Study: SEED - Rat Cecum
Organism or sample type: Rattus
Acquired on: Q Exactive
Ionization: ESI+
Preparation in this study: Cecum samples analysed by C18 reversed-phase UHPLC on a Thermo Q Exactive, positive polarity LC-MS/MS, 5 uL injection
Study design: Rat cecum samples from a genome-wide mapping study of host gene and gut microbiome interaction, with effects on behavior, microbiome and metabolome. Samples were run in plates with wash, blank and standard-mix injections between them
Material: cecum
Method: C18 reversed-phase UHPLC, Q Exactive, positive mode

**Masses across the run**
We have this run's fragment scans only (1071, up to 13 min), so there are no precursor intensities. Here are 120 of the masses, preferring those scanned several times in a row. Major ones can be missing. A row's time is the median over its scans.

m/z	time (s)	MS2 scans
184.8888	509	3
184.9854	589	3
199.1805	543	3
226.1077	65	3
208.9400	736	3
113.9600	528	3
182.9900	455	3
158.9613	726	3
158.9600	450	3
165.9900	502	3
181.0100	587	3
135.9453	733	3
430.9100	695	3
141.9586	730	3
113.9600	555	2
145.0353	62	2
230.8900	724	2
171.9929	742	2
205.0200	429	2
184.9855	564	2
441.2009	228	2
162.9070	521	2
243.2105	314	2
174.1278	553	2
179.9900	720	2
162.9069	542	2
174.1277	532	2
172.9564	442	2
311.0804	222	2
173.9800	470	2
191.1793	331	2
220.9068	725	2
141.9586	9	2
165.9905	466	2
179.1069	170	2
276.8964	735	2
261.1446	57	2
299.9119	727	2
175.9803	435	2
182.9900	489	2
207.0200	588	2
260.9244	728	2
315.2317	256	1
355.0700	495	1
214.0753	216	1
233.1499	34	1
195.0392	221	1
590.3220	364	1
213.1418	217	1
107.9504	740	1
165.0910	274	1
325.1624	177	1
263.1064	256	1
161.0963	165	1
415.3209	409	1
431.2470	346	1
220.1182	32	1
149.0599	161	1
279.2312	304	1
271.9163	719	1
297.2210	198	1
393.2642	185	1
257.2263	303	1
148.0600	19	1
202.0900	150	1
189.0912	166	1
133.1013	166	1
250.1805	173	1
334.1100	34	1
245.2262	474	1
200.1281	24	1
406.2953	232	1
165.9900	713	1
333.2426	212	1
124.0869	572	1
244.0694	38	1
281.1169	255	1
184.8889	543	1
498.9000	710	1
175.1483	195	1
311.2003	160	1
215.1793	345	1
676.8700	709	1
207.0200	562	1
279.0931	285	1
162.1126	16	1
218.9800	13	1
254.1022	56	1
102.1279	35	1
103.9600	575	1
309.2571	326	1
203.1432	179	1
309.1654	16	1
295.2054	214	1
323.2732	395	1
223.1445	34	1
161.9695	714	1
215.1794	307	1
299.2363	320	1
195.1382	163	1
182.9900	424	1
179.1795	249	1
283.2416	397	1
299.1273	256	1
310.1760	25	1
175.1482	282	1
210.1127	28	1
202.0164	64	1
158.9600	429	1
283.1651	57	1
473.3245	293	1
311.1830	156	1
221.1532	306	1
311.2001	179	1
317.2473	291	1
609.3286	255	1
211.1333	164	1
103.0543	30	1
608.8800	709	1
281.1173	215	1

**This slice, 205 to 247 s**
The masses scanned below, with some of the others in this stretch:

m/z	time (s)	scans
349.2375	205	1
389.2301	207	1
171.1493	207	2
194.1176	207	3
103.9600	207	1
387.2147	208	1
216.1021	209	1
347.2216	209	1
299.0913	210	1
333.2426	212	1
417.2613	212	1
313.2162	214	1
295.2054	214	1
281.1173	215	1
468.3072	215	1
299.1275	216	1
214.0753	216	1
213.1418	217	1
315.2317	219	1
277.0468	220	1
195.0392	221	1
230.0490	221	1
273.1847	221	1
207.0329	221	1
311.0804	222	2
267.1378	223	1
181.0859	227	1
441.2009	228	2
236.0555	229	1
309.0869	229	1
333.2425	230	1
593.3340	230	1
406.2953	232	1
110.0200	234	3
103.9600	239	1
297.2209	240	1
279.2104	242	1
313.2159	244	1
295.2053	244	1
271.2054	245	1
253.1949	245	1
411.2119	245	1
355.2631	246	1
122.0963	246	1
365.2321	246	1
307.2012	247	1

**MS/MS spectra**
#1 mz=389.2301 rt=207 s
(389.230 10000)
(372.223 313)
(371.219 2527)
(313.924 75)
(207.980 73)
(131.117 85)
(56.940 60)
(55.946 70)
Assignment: [M+Na]+ of C21H34O5; best candidate, uncertain: Arbaprostil, CCCCCC(C)(O)C=CC1C(O)CC(=O)C1CC=CCCCC(=O)O.
Candidates for C21H34O5 [M+Na]+, with the chance of each:
Arbaprostil, CCCCCC(C)(O)C=CC1C(O)CC(=O)C1CC=CCCCC(=O)O (55%)
other (45%)
Peak formulas, by exact mass:
389.230 = precursor
371.219 = C21H32NaO4+ loss of H2O

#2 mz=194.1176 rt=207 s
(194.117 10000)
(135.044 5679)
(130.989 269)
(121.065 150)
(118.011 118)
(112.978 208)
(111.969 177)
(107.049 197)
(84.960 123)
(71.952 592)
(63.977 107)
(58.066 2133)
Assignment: [M]+ of C11H16NO2; best candidate, uncertain: (4-carboxyphenyl)methyl-trimethylazanium, C[N+](C)(C)Cc1ccc(C(=O)O)cc1.
Candidates for C11H16NO2 [M]+, with the chance of each:
(4-carboxyphenyl)methyl-trimethylazanium, C[N+](C)(C)Cc1ccc(C(=O)O)cc1 (57%)
(3-carboxyphenyl)methyl-trimethylazanium, C[N+](C)(C)Cc1cccc(C(=O)O)c1 (6%)
other (37%)
Peak formulas, by exact mass:
194.117 = precursor
135.044 = C8H7O2+ loss of C3H9N
58.066 = C3H8N+

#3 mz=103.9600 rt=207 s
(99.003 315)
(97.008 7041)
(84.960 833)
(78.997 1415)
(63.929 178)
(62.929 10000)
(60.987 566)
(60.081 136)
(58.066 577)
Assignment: Likely inorganic or metal-containing ion.

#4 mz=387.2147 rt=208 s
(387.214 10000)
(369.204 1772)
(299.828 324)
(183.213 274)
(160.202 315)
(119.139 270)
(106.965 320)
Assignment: Ion formula probably C21H32NaO5+.
Peak formulas, by exact mass:
387.214 = precursor
369.204 = C21H30NaO4+ loss of H2O

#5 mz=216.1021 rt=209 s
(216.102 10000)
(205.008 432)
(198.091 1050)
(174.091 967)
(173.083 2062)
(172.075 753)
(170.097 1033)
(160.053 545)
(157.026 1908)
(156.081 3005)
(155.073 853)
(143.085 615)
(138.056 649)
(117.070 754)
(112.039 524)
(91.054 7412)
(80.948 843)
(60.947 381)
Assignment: Composition C13H14NO2+; not identified further.
Peak formulas, by exact mass:
216.102 = precursor
198.091 = C13H12NO+ loss of H2O
174.091 = C11H12NO+ loss of C2H2O
173.083 = C11H11NO+•
172.075 = C11H10NO+ loss of C2H4O
170.097 = C12H12N+ loss of CH2O2
156.081 = C11H10N+ loss of C2H4O2
155.073 = C11H9N+•
143.085 = C11H11+ loss of C2H3NO2
138.056 = C7H8NO2+ loss of C6H6
117.070 = C9H9+ loss of C4H5NO2
112.039 = C5H6NO2+
91.054 = C7H7+

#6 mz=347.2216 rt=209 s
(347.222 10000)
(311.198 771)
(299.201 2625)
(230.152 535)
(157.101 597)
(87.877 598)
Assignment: Composition C21H31O4+; not identified further.
Candidates for C21H30O4 [M+H]+, with the chance of each:
19-Hydroxydeoxycorticosterone, CC12CCC3C(CCC4=CC(=O)CCC43CO)C1CCC2C(=O)CO (15%)
Corticosterone, CC12CCC(=O)C=C1CCC1C2C(O)CC2(C)C(C(=O)CO)CCC12 (15%)
CC12OCC34C(O)CC5C(CC=C6CC(O)CCC65C)C3(CCC14)O2 (9%)
other (61%)
Peak formulas, by exact mass:
347.222 = precursor
299.201 = C20H27O2+ loss of CH4O2
157.101 = C12H13+

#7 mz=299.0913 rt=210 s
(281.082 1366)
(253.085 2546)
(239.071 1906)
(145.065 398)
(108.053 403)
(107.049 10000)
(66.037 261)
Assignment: Composition C17H15O5+; not identified further.
Peak formulas, by exact mass:
253.085 = C16H13O3+ loss of CH2O2
239.071 = C15H11O3+ loss of C2H4O2
107.049 = C7H7O+

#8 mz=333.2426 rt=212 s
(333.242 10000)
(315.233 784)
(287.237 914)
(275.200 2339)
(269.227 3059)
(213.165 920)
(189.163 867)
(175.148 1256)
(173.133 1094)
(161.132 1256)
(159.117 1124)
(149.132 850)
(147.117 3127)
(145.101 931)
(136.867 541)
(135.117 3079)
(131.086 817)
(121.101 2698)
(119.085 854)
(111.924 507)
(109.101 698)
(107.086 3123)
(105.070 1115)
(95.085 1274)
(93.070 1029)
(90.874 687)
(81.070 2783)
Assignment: Composition C21H33O3+; not identified further.
Peak formulas, by exact mass:
333.242 = precursor
315.233 = C21H31O2+ loss of H2O
287.237 = C20H31O+ loss of CH2O2
275.200 = C18H27O2+ loss of C3H6O
269.227 = C20H29+ loss of CH2O2 + H2O
213.165 = C16H21+
189.163 = C14H21+
175.148 = C13H19+
173.133 = C13H17+
161.132 = C12H17+
159.117 = C12H15+
149.132 = C11H17+
147.117 = C11H15+
145.101 = C11H13+
135.117 = C10H15+
131.086 = C10H11+
121.101 = C9H13+
119.085 = C9H11+
109.101 = C8H13+
107.086 = C8H11+
105.070 = C8H9+
95.085 = C7H11+
93.070 = C7H9+
81.070 = C6H9+

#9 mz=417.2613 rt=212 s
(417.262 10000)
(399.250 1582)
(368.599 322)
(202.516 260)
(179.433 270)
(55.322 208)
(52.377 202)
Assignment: Ion formula probably C23H38NaO5+. A better scan would help confirm this.
Candidates for C23H38O5 [M+Na]+, with the chance of each:
CCCC(C)(C)CCC(O)C=CC1C(O)CC(=O)C1CC=CCCCC(=O)O (17%)
Butaprost (free acid), CCCC1(C(O)CC=CC2C(O)CC(=O)C2CCCCCCC(=O)O)CCC1 (4%)
CCC(C)C(C)CCC(O)C=CC1C(O)CC(=O)C1CC=CCCCC(=O)O (3%)
other (76%)
Peak formulas, by exact mass:
417.262 = precursor
399.250 = C23H36NaO4+ loss of H2O

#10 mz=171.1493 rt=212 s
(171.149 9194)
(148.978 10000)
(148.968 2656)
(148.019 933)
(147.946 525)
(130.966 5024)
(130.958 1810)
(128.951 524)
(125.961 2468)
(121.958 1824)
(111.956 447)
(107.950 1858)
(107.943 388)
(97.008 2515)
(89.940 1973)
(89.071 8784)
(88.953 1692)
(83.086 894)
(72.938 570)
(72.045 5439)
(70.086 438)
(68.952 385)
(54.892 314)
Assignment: Ion formula probably C9H19N2O+. Much of the strong signal is not assigned to this ion.

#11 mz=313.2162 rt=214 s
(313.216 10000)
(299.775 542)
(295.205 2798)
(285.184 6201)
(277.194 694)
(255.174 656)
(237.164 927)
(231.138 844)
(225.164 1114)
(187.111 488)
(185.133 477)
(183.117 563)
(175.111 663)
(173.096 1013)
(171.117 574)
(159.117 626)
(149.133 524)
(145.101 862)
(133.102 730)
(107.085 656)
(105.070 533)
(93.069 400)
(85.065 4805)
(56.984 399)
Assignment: Composition C21H29O2+; not identified further.
Candidates for C21H28O2 [M+H]+, with the chance of each:
dydrogesterone, CC(=O)C1CCC2C3C=CC4=CC(=O)CCC4(C)C3CCC12C (37%)
CC(=O)C1CCC2C3C(=O)C=C4C=CCCC4(C)C3CCC12C (15%)
CC(=O)C1CCC2C3CC=C4C=CCCC4(C)C3C(=O)CC12C (12%)
CC(=O)C1CCC2C3CC(=O)C4=CC=CCC4(C)C3CCC12C (7%)
CC(=O)C1CCC2C3C=CC4=CCC(=O)CC4(C)C3CCC12C (4%)
other (25%)
Peak formulas, by exact mass:
313.216 = precursor
295.205 = C21H27O+ loss of H2O
277.194 = C21H25+ loss of 2 H2O
255.174 = C18H23O+ loss of C3H6O
237.164 = C18H21+ loss of C3H8O2
231.138 = C15H19O2+ loss of C6H10
225.164 = C17H21+ loss of C4H8O2
185.133 = C14H17+
183.117 = C14H15+
175.111 = C12H15O+
173.096 = C12H13O+
171.117 = C13H15+
159.117 = C12H15+
149.133 = C11H17+
145.101 = C11H13+
133.102 = C10H13+
107.085 = C8H11+
105.070 = C8H9+
93.069 = C7H9+
85.065 = C5H9O+

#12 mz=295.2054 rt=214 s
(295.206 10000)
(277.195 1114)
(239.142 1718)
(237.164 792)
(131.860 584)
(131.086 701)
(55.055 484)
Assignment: Ion formula probably C21H27O+.
Candidates for C21H26O [M+H]+, with the chance of each:
CC1CC=C2C3=C(CCC21)C1(C)CCC(=O)C=C1C1(CC1)C3 (16%)
C=C1C(=O)C2C(=CC=C3CCCCC32)C2=C1CCC(C)(C)C2 (11%)
4-benzylidene-2,6-ditert-butylcyclohexa-2,5-dien-1-one, CC(C)(C)C1=CC(=Cc2ccccc2)C=C(C(C)(C)C)C1=O (3%)
other (70%)
Peak formulas, by exact mass:
295.206 = precursor
277.195 = C21H25+ loss of H2O
237.164 = C18H21+ loss of C3H6O
131.086 = C10H11+
55.055 = C4H7+

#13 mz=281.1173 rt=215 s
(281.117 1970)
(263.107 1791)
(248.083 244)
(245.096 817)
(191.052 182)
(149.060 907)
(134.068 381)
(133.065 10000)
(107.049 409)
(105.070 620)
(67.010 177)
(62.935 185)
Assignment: Composition C18H17O3+; not identified further.
Peak formulas, by exact mass:
281.117 = precursor
263.107 = C18H15O2+ loss of H2O
245.096 = C18H13O+ loss of 2 H2O
149.060 = C9H9O2+
133.065 = C9H9O+
107.049 = C7H7O+
105.070 = C8H9+

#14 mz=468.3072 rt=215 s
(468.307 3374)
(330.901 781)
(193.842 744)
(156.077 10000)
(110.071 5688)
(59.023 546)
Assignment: Ion formula probably C24H42N3O6+.
Candidates for C24H41N3O6 [M+H]+, with the chance of each:
CCCCCCCCC1OOC(CCCCCCCC(=O)NC(Cc2cnc[nH]2)C(=O)O)O1 (in silico) (10%)
other (90%)
Peak formulas, by exact mass:
468.307 = precursor
156.077 = C6H10N3O2+
110.071 = C5H8N3+

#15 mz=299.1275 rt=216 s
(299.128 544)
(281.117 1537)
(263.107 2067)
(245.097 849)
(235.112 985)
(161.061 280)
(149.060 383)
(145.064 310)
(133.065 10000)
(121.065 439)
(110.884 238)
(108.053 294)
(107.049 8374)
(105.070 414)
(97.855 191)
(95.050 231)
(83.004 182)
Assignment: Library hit: Enterolactone; C18H18O4; [M+H]+; O=C1OCC(Cc2cccc(O)c2)C1Cc1cccc(O)c1.
Peak formulas, by exact mass:
299.128 = precursor
281.117 = C18H17O3+ loss of H2O
263.107 = C18H15O2+ loss of 2 H2O
245.097 = C18H13O+ loss of 3 H2O
235.112 = C17H15O+ loss of CH2O2 + H2O
161.061 = C10H9O2+
149.060 = C9H9O2+
145.064 = C10H9O+
133.065 = C9H9O+
121.065 = C8H9O+
107.049 = C7H7O+ from *Cc1cccc(O)c1
105.070 = C8H9+

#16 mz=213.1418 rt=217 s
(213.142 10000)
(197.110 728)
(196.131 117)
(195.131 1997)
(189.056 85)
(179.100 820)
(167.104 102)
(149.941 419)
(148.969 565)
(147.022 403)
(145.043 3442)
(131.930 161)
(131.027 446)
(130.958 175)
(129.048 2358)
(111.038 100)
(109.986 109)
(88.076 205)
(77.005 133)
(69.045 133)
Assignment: Likely inorganic or metal-containing ion. A better scan would help confirm this.

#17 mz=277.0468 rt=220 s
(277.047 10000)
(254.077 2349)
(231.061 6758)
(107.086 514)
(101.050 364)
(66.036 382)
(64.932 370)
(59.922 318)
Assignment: Composition C15H10NaO4+; not identified further. This ion alone may not settle the call.

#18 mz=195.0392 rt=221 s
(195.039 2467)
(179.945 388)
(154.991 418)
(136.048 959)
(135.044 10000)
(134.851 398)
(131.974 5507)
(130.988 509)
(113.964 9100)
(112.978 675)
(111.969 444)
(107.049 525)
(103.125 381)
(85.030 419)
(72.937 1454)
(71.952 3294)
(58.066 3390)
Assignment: Unassigned.

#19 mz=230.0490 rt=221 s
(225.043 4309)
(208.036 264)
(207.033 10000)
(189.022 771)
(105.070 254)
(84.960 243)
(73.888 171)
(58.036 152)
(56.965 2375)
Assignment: Likely siloxane background ion.

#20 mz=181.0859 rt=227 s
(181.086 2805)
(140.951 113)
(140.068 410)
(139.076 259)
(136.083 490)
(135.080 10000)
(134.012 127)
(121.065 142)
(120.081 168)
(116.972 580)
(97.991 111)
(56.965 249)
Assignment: Ion C10H13O3+, likely [M+H]+ of C10H12O3; structure open.
Peak formulas, by exact mass:
181.086 = precursor
135.080 = C9H11O+ loss of CH2O2

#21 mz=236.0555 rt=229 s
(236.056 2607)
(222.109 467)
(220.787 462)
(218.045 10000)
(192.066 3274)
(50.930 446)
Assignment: Ion C11H10NO5+, likely [M+H]+ of C11H9NO5; structure open.
Peak formulas, by exact mass:
236.056 = precursor
218.045 = C11H8NO4+ loss of H2O
192.066 = C10H10NO3+ loss of CO2

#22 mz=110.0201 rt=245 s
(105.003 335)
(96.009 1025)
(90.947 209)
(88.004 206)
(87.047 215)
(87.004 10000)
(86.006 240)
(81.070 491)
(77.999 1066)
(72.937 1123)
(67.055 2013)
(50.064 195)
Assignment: Likely inorganic or metal-containing ion. A better scan would help confirm this.

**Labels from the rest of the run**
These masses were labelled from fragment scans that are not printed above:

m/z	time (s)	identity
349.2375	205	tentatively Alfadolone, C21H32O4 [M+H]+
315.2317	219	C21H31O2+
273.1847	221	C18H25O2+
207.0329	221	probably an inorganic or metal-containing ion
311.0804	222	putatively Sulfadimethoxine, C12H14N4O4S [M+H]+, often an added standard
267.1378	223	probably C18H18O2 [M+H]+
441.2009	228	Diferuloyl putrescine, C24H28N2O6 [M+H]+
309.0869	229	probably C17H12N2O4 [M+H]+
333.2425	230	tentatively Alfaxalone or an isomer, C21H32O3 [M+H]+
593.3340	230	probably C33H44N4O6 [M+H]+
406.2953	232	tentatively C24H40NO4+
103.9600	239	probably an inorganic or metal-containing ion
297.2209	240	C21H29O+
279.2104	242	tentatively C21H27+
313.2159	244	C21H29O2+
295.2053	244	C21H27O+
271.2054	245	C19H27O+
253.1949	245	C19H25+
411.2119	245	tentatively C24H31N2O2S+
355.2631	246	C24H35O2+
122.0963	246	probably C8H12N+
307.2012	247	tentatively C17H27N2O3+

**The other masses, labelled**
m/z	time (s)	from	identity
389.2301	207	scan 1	tentatively Arbaprostil, C21H34O5 [M+Na]+
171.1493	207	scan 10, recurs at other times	tentatively C9H19N2O+ (the spectrum may be mixed) (perhaps background, or a peak's tail)
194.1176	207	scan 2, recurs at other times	tentatively (4-carboxyphenyl)methyl-trimethylazanium, C11H16NO2 [M]+, usually a lab contaminant (perhaps background, or a peak's tail)
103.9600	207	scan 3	probably an inorganic or metal-containing ion
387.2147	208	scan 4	tentatively C21H32NaO5+
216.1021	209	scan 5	C13H14NO2+
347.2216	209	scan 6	C21H31O4+
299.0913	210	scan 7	C17H15O5+
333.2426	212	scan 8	C21H33O3+
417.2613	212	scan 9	tentatively C23H38NaO5+
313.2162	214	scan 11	C21H29O2+
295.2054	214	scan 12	tentatively C21H27O+
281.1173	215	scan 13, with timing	probably [M+H-H2O]+ of the molecule that gives 299.1275 (putatively Enterolactone)
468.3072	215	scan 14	tentatively C24H42N3O6+
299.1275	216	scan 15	putatively Enterolactone, C18H18O4 [M+H]+
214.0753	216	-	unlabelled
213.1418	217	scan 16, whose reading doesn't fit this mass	unlabelled
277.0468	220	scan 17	probably C15H10NaO4+
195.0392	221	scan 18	unlabelled
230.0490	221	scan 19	probably a siloxane background ion
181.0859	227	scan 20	probably C10H12O3 [M+H]+
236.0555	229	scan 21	probably C11H9NO5 [M+H]+
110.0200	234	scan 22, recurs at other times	probably an inorganic or metal-containing ion (perhaps background, or a peak's tail)
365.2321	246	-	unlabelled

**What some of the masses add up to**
- At 216 s, 2 masses probably come from one molecule, putatively Enterolactone (C18H18O4): 299.1275 [M+H]+ and 281.1173 [M+H-H2O]+.